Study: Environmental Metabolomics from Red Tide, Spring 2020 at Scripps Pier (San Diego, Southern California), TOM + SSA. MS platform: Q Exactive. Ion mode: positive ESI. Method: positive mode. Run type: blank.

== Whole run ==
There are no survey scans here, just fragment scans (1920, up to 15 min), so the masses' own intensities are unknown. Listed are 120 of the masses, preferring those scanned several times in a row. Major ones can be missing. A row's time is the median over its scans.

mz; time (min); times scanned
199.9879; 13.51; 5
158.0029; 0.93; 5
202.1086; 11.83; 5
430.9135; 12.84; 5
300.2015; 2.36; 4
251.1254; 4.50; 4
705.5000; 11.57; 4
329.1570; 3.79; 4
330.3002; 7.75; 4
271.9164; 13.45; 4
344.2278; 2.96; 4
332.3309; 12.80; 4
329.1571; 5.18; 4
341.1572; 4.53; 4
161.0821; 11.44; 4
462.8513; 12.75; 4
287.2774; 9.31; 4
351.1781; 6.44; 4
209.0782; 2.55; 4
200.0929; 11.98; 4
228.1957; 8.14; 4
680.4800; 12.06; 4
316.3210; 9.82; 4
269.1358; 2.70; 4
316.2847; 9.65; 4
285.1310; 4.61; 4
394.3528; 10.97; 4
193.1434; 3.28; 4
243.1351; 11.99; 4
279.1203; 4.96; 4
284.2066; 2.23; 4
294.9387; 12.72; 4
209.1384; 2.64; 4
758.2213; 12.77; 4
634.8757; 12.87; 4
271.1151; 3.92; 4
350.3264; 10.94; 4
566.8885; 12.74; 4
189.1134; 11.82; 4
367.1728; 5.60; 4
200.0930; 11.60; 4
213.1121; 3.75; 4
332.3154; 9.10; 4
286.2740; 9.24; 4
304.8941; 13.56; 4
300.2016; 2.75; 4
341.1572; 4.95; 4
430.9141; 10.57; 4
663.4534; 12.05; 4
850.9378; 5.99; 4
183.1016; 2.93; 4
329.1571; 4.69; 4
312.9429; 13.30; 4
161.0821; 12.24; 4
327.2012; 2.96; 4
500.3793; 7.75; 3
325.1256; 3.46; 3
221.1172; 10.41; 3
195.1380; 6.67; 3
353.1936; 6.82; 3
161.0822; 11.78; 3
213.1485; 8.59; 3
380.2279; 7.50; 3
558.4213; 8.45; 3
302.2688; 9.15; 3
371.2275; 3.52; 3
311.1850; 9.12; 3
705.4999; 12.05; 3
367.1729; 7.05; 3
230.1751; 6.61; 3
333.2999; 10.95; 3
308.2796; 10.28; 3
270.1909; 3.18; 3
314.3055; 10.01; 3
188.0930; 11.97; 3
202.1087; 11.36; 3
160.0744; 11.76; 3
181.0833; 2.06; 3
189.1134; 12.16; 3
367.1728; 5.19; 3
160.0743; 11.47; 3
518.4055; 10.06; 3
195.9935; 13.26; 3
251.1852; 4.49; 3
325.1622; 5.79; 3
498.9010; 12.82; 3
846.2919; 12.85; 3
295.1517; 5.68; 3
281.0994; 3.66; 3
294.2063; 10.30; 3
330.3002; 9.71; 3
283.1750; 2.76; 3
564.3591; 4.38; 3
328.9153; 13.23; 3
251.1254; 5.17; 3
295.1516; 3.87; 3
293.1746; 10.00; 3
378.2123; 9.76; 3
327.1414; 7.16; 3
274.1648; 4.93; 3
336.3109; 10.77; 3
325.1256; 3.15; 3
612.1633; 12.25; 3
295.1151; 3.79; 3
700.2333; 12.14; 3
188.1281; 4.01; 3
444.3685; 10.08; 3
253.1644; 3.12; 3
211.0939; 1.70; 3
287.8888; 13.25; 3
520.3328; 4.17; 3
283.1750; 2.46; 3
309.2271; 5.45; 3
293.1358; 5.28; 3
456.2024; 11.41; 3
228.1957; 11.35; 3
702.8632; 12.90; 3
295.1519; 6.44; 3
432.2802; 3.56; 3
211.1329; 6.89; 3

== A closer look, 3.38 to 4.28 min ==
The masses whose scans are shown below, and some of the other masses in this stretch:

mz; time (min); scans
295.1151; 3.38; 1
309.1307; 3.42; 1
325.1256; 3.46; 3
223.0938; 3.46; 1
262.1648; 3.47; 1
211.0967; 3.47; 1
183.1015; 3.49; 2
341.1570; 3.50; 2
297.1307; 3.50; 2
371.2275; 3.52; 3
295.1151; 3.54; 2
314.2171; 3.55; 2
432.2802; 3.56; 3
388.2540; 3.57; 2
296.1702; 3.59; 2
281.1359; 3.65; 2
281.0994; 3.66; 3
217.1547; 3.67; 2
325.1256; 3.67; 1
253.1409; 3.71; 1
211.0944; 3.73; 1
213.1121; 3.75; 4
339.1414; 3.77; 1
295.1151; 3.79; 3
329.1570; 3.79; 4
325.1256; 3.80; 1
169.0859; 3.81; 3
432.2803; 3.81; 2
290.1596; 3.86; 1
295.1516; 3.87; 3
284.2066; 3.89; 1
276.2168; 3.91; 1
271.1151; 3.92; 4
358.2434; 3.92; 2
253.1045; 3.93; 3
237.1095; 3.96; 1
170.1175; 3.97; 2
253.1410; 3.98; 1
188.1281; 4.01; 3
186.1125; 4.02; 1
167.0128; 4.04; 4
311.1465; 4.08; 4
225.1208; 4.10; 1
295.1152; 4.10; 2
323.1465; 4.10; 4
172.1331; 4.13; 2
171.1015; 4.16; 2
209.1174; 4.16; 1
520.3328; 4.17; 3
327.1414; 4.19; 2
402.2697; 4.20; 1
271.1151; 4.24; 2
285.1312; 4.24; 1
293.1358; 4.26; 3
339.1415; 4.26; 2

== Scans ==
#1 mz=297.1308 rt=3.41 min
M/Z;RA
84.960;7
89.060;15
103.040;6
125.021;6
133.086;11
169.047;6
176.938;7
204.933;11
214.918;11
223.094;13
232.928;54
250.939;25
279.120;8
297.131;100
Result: Precursor loses H2O to 279.120. By mass alone: 133.086 C6H13O3+, 103.040 C4H7O3+, 89.060 C4H9O2+. Commonly read as 133.086 (polyethylene glycol unit), 89.060 (polyethylene glycol unit), though other structures fit.

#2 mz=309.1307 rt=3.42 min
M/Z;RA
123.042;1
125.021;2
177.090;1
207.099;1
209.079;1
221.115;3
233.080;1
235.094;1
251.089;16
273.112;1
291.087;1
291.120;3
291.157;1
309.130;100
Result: Likely formula C14H22O6 ([M+Na]+, ion C14H22NaO6+).
Annotated peaks:
  123.042 C5H8NaO2+
  125.021 C4H6NaO3+
  177.090 C9H14NaO2+
  207.099 C10H16NaO3+
  209.079 C9H14NaO4+
  233.080 C11H14NaO4+ (loss of C3H8O2)
  251.089 C11H16NaO5+ (loss of C3H6O)
  291.120 C14H20NaO5+ (loss of H2O)
  309.130 C14H22NaO6+ precursor

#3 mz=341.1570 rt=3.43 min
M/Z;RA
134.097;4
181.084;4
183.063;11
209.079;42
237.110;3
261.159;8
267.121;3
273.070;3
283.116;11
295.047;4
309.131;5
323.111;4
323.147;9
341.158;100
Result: Tentative composition C15H26NaO7+.
Annotated peaks:
  181.084 C8H14NaO3+
  183.063 C7H12NaO4+
  209.079 C9H14NaO4+
  237.110 C11H18NaO4+
  267.121 C12H20NaO5+ (loss of C3H6O2)
  283.116 C12H20NaO6+ (loss of C3H6O)
  323.147 C15H24NaO6+ (loss of H2O)
  341.158 C15H26NaO7+ precursor

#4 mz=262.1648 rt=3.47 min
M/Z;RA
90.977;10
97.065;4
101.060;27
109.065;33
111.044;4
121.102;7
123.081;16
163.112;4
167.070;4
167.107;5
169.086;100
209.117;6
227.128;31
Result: Likely formula C12H20O5 ([M+NH4]+, ion C12H24NO5+).
Annotated peaks:
  97.065 C6H9O+
  101.060 C5H9O2+
  109.065 C7H9O+
  111.044 C6H7O2+
  121.102 C9H13+
  123.081 C8H11O+
  163.112 C11H15O+
  167.070 C9H11O3+
  167.107 C10H15O2+
  169.086 C9H13O3+
  209.117 C12H17O3+ (loss of 2 H2O + NH3)
  227.128 C12H19O4+ (loss of H2O + NH3)

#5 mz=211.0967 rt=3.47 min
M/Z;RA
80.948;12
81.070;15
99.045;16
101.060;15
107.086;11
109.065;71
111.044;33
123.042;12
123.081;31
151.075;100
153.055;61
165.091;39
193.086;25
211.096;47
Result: Likely formula C11H14O4 ([M+H]+, ion C11H15O4+).
Annotated peaks:
  81.070 C6H9+
  99.045 C5H7O2+
  101.060 C5H9O2+
  107.086 C8H11+
  109.065 C7H9O+
  111.044 C6H7O2+
  123.081 C8H11O+ (loss of C3H4O3)
  151.075 C9H11O2+ (loss of C2H4O2)
  153.055 C8H9O3+ (loss of C3H6O)
  165.091 C10H13O2+ (loss of CH2O2)
  193.086 C11H13O3+ (loss of H2O)
  211.096 C11H15O4+ precursor

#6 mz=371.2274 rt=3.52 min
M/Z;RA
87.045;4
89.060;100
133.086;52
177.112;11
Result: Best structure, with high confidence: Octaethylene glycol, OCCOCCOCCOCCOCCOCCOCCOCCO (C16H34O9, [M+H]+).
Possible structures for C16H34O9 [M+H]+ (probability):
  92% Octaethylene glycol, OCCOCCOCCOCCOCCOCCOCCOCCO
  8% not listed
Annotated peaks:
  87.045 C4H7O2+
  89.060 C4H9O2+ (piece *CCOCCO)
  133.086 C6H13O3+ (piece *CCOCCOCCO)
  177.112 C8H17O4+ (piece *CCOCCOCCOCCO)

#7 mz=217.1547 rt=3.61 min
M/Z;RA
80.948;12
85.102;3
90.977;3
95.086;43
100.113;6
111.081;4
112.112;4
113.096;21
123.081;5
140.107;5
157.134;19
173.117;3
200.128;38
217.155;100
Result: Likely formula C10H20N2O3 ([M+H]+, ion C10H21N2O3+).
Annotated peaks:
  85.102 C6H13+
  95.086 C7H11+
  100.113 C6H14N+
  111.081 C7H11O+
  112.112 C7H14N+
  113.096 C7H13O+
  123.081 C8H11O+
  140.107 C8H14NO+ (loss of C2H7NO2)
  157.134 C8H17N2O+ (loss of C2H4O2)
  200.128 C10H18NO3+ (loss of NH3)
  217.155 C10H21N2O3+ precursor

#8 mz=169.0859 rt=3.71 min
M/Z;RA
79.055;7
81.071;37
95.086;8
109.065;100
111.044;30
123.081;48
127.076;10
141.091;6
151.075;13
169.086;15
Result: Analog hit: 3-hydroxy-4,6-nonadienoic acid | CCC=CC=CC(O)CC(=O)O | [M+H-H2O]+ | delta +15.9949 | +O. (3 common, 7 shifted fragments) That gives C9H13O3+. Treat the relationship as a lead only.
Annotated peaks:
  79.055 C6H7+ (loss of C3H6O3)
  81.071 C6H9+ (loss of C3H4O3)
  109.065 C7H9O+ (loss of C2H4O2)
  111.044 C6H7O2+ (loss of C3H6O)
  123.081 C8H11O+ (loss of CH2O2)
  127.076 C7H11O2+ (loss of C2H2O)
  151.075 C9H11O2+ (loss of H2O)
  169.086 C9H13O3+ precursor

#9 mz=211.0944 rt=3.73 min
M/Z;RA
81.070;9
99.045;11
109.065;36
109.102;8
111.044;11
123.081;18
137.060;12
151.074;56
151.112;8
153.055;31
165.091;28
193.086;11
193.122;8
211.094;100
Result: Tentative composition C9H16NaO4+. The call may need more than this one scan.
Possible structures for C9H16O4 [M+Na]+ (probability):
  19% Azelaic acid, O=C(O)CCCCCCCC(=O)O
  3% Eucommiol, OCCC1C(CO)=C(CO)CC1O
  78% not listed
Annotated peaks:
  81.070 C6H9+
  99.045 C5H7O2+
  109.065 C7H9O+
  109.102 C8H13+
  111.044 C6H7O2+
  123.081 C8H11O+
  137.060 C8H9O2+
  151.074 C7H12NaO2+ (loss of C2H4O2)
  211.094 C9H16NaO4+ precursor

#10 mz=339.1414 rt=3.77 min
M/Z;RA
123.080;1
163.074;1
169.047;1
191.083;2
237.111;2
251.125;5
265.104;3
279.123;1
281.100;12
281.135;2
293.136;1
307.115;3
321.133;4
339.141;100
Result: Tentative composition C15H24NaO7+.
Annotated peaks:
  123.080 C8H11O+
  163.074 C8H12NaO2+
  169.047 C6H10NaO4+
  237.111 C11H18NaO4+
  251.125 C12H20NaO4+ (loss of C3H4O3)
  279.123 C15H19O5+
  281.100 C12H18NaO6+ (loss of C3H6O)
  293.136 C14H22NaO5+ (loss of CH2O2)
  307.115 C14H20NaO6+ (loss of CH4O)
  321.133 C15H22NaO6+ (loss of H2O)
  339.141 C15H24NaO7+ precursor

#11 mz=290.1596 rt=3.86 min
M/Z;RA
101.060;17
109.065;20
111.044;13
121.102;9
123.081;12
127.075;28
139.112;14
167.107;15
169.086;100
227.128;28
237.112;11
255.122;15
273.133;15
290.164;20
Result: Composition C13H24NO6+; not identified further.
Annotated peaks:
  101.060 C5H9O2+
  109.065 C7H9O+
  111.044 C6H7O2+
  121.102 C9H13+
  123.081 C8H11O+
  127.075 C7H11O2+
  139.112 C9H15O+
  167.107 C10H15O2+
  169.086 C9H13O3+
  227.128 C12H19O4+ (loss of CH5NO2)
  290.164 C13H24NO6+ precursor

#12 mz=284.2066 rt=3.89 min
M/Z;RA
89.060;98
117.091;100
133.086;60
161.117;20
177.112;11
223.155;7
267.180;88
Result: [M+NH4]+ of C12H26O6; best candidate, uncertain: 3,6,9,12,15-Pentaoxaheptadecan-1-ol, CCOCCOCCOCCOCCOCCO.
Possible structures for C12H26O6 [M+NH4]+ (probability):
  60% 3,6,9,12,15-Pentaoxaheptadecan-1-ol, CCOCCOCCOCCOCCOCCO
  40% not listed
Annotated peaks:
  89.060 C4H9O2+
  117.091 C6H13O2+
  133.086 C6H13O3+
  223.155 C10H23O5+ (loss of C2H7NO)

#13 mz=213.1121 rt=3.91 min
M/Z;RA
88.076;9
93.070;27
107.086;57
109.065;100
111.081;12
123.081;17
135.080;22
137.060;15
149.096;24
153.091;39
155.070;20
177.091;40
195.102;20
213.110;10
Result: Likely formula C11H16O4 ([M+H]+, ion C11H17O4+).
Annotated peaks:
  93.070 C7H9+
  107.086 C8H11+
  109.065 C7H9O+
  111.081 C7H11O+
  123.081 C8H11O+ (loss of C3H6O3)
  135.080 C9H11O+ (loss of C2H6O3)
  137.060 C8H9O2+ (loss of C3H8O2)
  149.096 C10H13O+ (loss of CH2O2 + H2O)
  153.091 C9H13O2+ (loss of C2H4O2)
  155.070 C8H11O3+ (loss of C3H6O)
  177.091 C11H13O2+ (loss of 2 H2O)
  195.102 C11H15O3+ (loss of H2O)
  213.110 C11H17O4+ precursor

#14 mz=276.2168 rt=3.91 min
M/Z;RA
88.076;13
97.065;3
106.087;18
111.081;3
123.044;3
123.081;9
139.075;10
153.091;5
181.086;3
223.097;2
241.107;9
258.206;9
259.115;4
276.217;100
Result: Tentative composition C14H30NO4+.
Annotated peaks:
  88.076 C4H10NO+
  97.065 C6H9O+
  106.087 C4H12NO2+
  111.081 C7H11O+
  123.044 C7H7O2+
  123.081 C8H11O+
  139.075 C8H11O2+
  258.206 C14H28NO3+ (loss of H2O)
  276.217 C14H30NO4+ precursor

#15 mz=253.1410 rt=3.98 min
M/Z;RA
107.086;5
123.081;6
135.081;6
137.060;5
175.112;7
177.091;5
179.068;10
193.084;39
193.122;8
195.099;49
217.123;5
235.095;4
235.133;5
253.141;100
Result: Likely formula C12H22O4 ([M+Na]+, ion C12H22NaO4+).
Annotated peaks:
  107.086 C8H11+
  123.081 C8H11O+
  135.081 C9H11O+
  137.060 C8H9O2+
  175.112 C12H15O+
  179.068 C8H12NaO3+ (loss of C4H10O)
  193.084 C9H14NaO3+ (loss of C3H8O)
  193.122 C12H17O2+
  195.099 C9H16NaO3+ (loss of C3H6O)
  253.141 C12H22NaO4+ precursor

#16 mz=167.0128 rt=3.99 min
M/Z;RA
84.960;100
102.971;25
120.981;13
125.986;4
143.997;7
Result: Reads as inorganic or metal-containing ion.

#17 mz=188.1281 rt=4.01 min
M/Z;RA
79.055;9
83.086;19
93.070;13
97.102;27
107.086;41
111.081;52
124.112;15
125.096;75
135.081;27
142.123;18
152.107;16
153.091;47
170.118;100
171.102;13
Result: [M+H]+ of C9H17NO3; best candidate, uncertain: 9-amino-9-oxononanoic acid, NC(=O)CCCCCCCC(=O)O.
Possible structures for C9H17NO3 [M+H]+ (probability):
  53% 9-amino-9-oxononanoic acid, NC(=O)CCCCCCCC(=O)O
  7% 8-amino-7-oxononanoic acid, CC(N)C(=O)CCCCCC(=O)O
  5% 8-amino-2-methyl-8-oxooctanoic acid, CC(CCCCCC(N)=O)C(=O)O
  35% not listed
Annotated peaks:
  79.055 C6H7+
  83.086 C6H11+
  93.070 C7H9+
  97.102 C7H13+ (loss of C2H5NO3)
  107.086 C8H11+
  111.081 C7H11O+ (loss of C2H7NO2)
  124.112 C8H14N+ (loss of CH2O2 + H2O)
  125.096 C8H13O+ (loss of CH5NO2)
  135.081 C9H11O+ (loss of 2 H2O + NH3)
  142.123 C8H16NO+ (loss of CH2O2)
  152.107 C9H14NO+ (loss of 2 H2O)
  153.091 C9H13O2+ (loss of H2O + NH3)
  170.118 C9H16NO2+ (loss of H2O)
  171.102 C9H15O3+ (loss of NH3)

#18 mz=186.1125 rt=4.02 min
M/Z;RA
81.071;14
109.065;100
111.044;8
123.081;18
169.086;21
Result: Composition C9H16NO3+; not identified further.
Annotated peaks:
  81.071 C6H9+
  109.065 C7H9O+ (loss of C2H7NO2)
  111.044 C6H7O2+ (loss of C3H9NO)
  123.081 C8H11O+ (loss of CH5NO2)
  169.086 C9H13O3+ (loss of NH3)

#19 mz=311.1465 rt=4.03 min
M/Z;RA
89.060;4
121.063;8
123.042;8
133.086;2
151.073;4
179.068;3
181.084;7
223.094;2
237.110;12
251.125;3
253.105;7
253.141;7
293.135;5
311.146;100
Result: Tentative composition C14H24NaO6+.
Annotated peaks:
  89.060 C4H9O2+
  121.063 C6H10NaO+
  123.042 C5H8NaO2+
  133.086 C6H13O3+
  151.073 C7H12NaO2+
  179.068 C8H12NaO3+
  181.084 C8H14NaO3+
  223.094 C10H16NaO4+ (loss of C4H8O2)
  237.110 C11H18NaO4+ (loss of C3H6O2)
  253.105 C11H18NaO5+ (loss of C3H6O)
  253.141 C12H22NaO4+ (loss of C2H2O2)
  311.146 C14H24NaO6+ precursor

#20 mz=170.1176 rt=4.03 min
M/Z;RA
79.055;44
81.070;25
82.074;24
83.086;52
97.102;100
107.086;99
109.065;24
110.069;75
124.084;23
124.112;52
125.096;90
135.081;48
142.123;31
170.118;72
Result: Composition C9H16NO2+; not identified further.
Annotated peaks:
  79.055 C6H7+ (loss of C3H9NO2)
  81.070 C6H9+ (loss of C3H7NO2)
  83.086 C6H11+ (loss of C3H5NO2)
  97.102 C7H13+ (loss of C2H3NO2)
  107.086 C8H11+ (loss of CH5NO2)
  109.065 C7H9O+ (loss of C2H7NO)
  124.112 C8H14N+ (loss of CH2O2)
  125.096 C8H13O+ (loss of CH3NO)
  135.081 C9H11O+ (loss of H2O + NH3)
  142.123 C8H16NO+ (loss of CO)
  170.118 C9H16NO2+ precursor

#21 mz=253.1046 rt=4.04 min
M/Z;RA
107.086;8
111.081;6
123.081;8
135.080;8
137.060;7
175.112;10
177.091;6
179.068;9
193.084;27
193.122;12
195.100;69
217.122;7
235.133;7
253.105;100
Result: Likely formula C11H18O5 ([M+Na]+, ion C11H18NaO5+).
Annotated peaks:
  107.086 C8H11+
  111.081 C7H11O+
  123.081 C8H11O+
  135.080 C9H11O+
  137.060 C8H9O2+
  177.091 C11H13O2+
  179.068 C8H12NaO3+ (loss of C3H6O2)
  193.084 C9H14NaO3+ (loss of C2H4O2)
  195.100 C9H16NaO3+ (loss of C2H2O2)
  253.105 C11H18NaO5+ precursor

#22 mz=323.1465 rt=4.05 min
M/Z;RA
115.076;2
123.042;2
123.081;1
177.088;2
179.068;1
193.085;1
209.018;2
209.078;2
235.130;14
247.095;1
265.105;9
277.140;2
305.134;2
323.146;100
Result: Likely formula C15H24O6 ([M+Na]+, ion C15H24NaO6+).

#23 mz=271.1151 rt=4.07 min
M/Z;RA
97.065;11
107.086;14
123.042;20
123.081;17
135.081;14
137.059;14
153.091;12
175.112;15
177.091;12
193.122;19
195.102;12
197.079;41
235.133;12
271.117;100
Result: Tentative composition C11H20NaO6+.
Annotated peaks:
  97.065 C6H9O+
  107.086 C8H11+
  123.042 C5H8NaO2+
  123.081 C8H11O+
  135.081 C9H11O+
  137.059 C6H10NaO2+
  153.091 C9H13O2+
  195.102 C11H15O3+
  197.079 C8H14NaO4+ (loss of C3H6O2)
  271.117 C11H20NaO6+ precursor

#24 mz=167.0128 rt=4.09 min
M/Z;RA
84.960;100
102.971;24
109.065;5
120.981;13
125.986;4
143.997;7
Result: Reads as inorganic or metal-containing ion.

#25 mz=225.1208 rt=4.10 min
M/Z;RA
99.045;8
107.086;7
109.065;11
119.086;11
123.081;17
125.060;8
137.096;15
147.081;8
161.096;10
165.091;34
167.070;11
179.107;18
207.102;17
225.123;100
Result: By mass alone: 99.045 C5H7O2+.

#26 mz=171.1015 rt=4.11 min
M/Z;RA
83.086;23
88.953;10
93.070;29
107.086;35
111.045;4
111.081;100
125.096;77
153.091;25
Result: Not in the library, but it fragments like 3-phenyllactic acid (O=C(O)C(O)Cc1ccccc1) offset by +4.0313 = +H4. (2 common, 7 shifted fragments) Formula C9H14O3, [M+H]+. Probably four more hydrogens; the site is not known. Treat the relationship as a lead only.
Annotated peaks:
  83.086 C6H11+ (loss of C3H4O3)
  93.070 C7H9+ (loss of C2H6O3)
  107.086 C8H11+ (loss of CH2O2 + H2O)
  111.081 C7H11O+ (loss of C2H4O2)
  125.096 C8H13O+ (loss of CH2O2)
  153.091 C9H13O2+ (loss of H2O)

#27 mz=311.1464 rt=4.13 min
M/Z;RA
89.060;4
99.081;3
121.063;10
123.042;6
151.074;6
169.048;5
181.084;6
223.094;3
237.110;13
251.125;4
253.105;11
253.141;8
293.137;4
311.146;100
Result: Likely formula C14H24O6 ([M+Na]+, ion C14H24NaO6+).
Annotated peaks:
  89.060 C4H9O2+
  99.081 C6H11O+
  121.063 C6H10NaO+
  123.042 C5H8NaO2+
  151.074 C7H12NaO2+
  169.048 C6H10NaO4+
  181.084 C8H14NaO3+
  223.094 C10H16NaO4+ (loss of C4H8O2)
  237.110 C11H18NaO4+ (loss of C3H6O2)
  253.105 C11H18NaO5+ (loss of C3H6O)
  253.141 C12H22NaO4+ (loss of C2H2O2)
  293.137 C14H22NaO5+ (loss of H2O)
  311.146 C14H24NaO6+ precursor

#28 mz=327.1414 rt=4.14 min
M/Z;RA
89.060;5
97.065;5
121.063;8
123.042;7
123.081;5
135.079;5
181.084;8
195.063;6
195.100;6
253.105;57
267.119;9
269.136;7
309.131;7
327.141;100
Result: Likely formula C14H24O7 ([M+Na]+, ion C14H24NaO7+).
Annotated peaks:
  89.060 C4H9O2+
  97.065 C6H9O+
  121.063 C6H10NaO+
  123.042 C5H8NaO2+
  123.081 C8H11O+
  135.079 C7H12NaO+
  181.084 C8H14NaO3+
  195.063 C8H12NaO4+
  195.100 C9H16NaO3+
  253.105 C11H18NaO5+ (loss of C3H6O2)
  269.136 C12H22NaO5+ (loss of C2H2O2)
  309.131 C14H22NaO6+ (loss of H2O)
  327.141 C14H24NaO7+ precursor

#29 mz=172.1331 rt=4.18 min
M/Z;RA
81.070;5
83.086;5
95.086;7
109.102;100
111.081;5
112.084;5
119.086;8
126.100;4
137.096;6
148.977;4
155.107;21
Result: Likely formula C9H14O2 ([M+NH4]+, ion C9H18NO2+).
Annotated peaks:
  81.070 C6H9+ (loss of C3H9NO2)
  83.086 C6H11+ (loss of C3H7NO2)
  95.086 C7H11+ (loss of C2H7NO2)
  109.102 C8H13+ (loss of CH5NO2)
  111.081 C7H11O+ (loss of C2H7NO)
  119.086 C9H11+ (loss of 2 H2O + NH3)
  137.096 C9H13O+ (loss of H2O + NH3)
  155.107 C9H15O2+ (loss of NH3)

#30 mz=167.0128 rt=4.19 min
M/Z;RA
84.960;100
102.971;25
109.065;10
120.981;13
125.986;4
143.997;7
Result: Reads as inorganic or metal-containing ion.

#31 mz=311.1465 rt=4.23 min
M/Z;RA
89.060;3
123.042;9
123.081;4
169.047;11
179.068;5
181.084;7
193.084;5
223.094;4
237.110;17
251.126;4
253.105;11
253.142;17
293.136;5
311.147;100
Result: Likely formula C14H24O6 ([M+Na]+, ion C14H24NaO6+).
Annotated peaks:
  89.060 C4H9O2+
  123.042 C5H8NaO2+
  123.081 C8H11O+
  169.047 C6H10NaO4+
  179.068 C8H12NaO3+
  181.084 C8H14NaO3+
  193.084 C9H14NaO3+
  223.094 C10H16NaO4+ (loss of C4H8O2)
  237.110 C11H18NaO4+ (loss of C3H6O2)
  251.126 C12H20NaO4+ (loss of C2H4O2)
  253.105 C11H18NaO5+ (loss of C3H6O)
  253.142 C12H22NaO4+ (loss of C2H2O2)
  293.136 C14H22NaO5+ (loss of H2O)
  311.147 C14H24NaO6+ precursor

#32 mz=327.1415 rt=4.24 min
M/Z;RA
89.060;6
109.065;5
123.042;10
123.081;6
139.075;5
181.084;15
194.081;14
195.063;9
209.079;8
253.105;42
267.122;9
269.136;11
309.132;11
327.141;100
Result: Likely formula C14H24O7 ([M+Na]+, ion C14H24NaO7+).
Annotated peaks:
  89.060 C4H9O2+
  109.065 C7H9O+
  123.042 C5H8NaO2+
  123.081 C8H11O+
  139.075 C8H11O2+
  181.084 C8H14NaO3+
  195.063 C8H12NaO4+
  209.079 C9H14NaO4+
  253.105 C11H18NaO5+ (loss of C3H6O2)
  267.122 C12H20NaO5+ (loss of C2H4O2)
  269.136 C12H22NaO5+ (loss of C2H2O2)
  309.132 C14H22NaO6+ (loss of H2O)
  327.141 C14H24NaO7+ precursor

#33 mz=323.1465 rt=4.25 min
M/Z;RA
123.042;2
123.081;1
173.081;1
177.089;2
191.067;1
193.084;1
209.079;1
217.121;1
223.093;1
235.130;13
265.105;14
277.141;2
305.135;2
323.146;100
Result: Likely formula C15H24O6 ([M+Na]+, ion C15H24NaO6+).

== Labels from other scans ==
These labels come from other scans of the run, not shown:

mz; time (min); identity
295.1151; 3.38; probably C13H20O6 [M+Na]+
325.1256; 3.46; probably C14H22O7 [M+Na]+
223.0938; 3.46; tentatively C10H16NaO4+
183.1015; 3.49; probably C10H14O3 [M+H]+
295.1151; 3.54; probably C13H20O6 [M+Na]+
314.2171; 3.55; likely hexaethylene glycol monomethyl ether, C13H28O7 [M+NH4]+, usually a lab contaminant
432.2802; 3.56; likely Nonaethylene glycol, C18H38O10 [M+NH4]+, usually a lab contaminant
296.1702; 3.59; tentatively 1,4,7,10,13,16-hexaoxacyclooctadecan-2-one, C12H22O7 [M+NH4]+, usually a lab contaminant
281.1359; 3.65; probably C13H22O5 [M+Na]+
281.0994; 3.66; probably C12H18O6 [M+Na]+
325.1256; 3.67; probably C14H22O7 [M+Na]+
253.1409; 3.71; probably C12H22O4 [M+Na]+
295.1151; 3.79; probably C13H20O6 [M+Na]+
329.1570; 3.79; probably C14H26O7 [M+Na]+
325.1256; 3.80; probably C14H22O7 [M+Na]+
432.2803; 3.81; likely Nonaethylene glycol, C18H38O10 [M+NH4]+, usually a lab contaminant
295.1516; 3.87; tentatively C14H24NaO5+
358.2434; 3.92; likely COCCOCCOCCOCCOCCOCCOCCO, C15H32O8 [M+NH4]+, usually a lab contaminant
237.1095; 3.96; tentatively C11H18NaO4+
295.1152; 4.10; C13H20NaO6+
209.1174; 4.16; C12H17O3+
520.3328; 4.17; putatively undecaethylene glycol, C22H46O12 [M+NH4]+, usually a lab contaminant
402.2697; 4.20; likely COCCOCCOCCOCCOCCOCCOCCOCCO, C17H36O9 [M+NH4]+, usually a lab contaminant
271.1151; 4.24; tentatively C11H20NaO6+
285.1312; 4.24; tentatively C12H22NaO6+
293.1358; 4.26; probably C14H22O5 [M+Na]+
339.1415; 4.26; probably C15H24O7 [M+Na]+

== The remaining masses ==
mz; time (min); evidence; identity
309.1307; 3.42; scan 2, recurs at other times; probably C14H22O6 [M+Na]+ (perhaps background, or a peak's tail)
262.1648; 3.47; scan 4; probably C12H20O5 [M+NH4]+
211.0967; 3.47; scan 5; probably C11H14O4 [M+H]+
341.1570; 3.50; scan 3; tentatively C15H26NaO7+
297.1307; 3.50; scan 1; no label
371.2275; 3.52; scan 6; Octaethylene glycol, C16H34O9 [M+H]+, usually a lab contaminant
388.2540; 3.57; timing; probably [M+NH4]+ of the molecule that gives 371.2275 (Octaethylene glycol), usually a lab contaminant
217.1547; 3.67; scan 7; probably C10H20N2O3 [M+H]+
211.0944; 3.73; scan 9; tentatively C9H16NaO4+
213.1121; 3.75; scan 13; probably C11H16O4 [M+H]+
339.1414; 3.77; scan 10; tentatively C15H24NaO7+
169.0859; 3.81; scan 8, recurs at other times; C9H13O3+ (perhaps background, or a peak's tail)
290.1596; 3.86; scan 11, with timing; probably [M+NH4]+ of the molecule that gives 295.1151 (C13H20O6)
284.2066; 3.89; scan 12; tentatively 3,6,9,12,15-Pentaoxaheptadecan-1-ol, C12H26O6 [M+NH4]+, usually a lab contaminant
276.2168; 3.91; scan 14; tentatively C14H30NO4+
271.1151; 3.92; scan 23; tentatively C11H20NaO6+
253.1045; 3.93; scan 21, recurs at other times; probably C11H18O5 [M+Na]+ (perhaps background, or a peak's tail)
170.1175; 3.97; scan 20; C9H16NO2+
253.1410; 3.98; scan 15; probably C12H22O4 [M+Na]+
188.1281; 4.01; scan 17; tentatively 9-amino-9-oxononanoic acid, C9H17NO3 [M+H]+
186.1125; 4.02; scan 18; C9H16NO3+
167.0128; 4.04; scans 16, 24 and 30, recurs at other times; probably an inorganic or metal-containing ion (perhaps background, or a peak's tail)
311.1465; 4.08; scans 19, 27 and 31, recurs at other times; probably C14H24O6 [M+Na]+ (perhaps background, or a peak's tail)
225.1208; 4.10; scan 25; no label
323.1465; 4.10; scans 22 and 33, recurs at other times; probably C15H24O6 [M+Na]+ (perhaps background, or a peak's tail)
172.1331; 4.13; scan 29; probably C9H14O2 [M+NH4]+
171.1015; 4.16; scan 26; probably C9H14O3 [M+H]+
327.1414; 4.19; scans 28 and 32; probably C14H24O7 [M+Na]+

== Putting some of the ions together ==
- At 3.52 min, 2 masses probably come from one molecule, Octaethylene glycol (C16H34O9), usually a lab contaminant: 371.2275 [M+H]+ and 388.2540 [M+NH4]+.
- At 3.79 min, 2 masses probably come from one molecule, C13H20O6: 295.1151 [M+Na]+ and 290.1596 [M+NH4]+.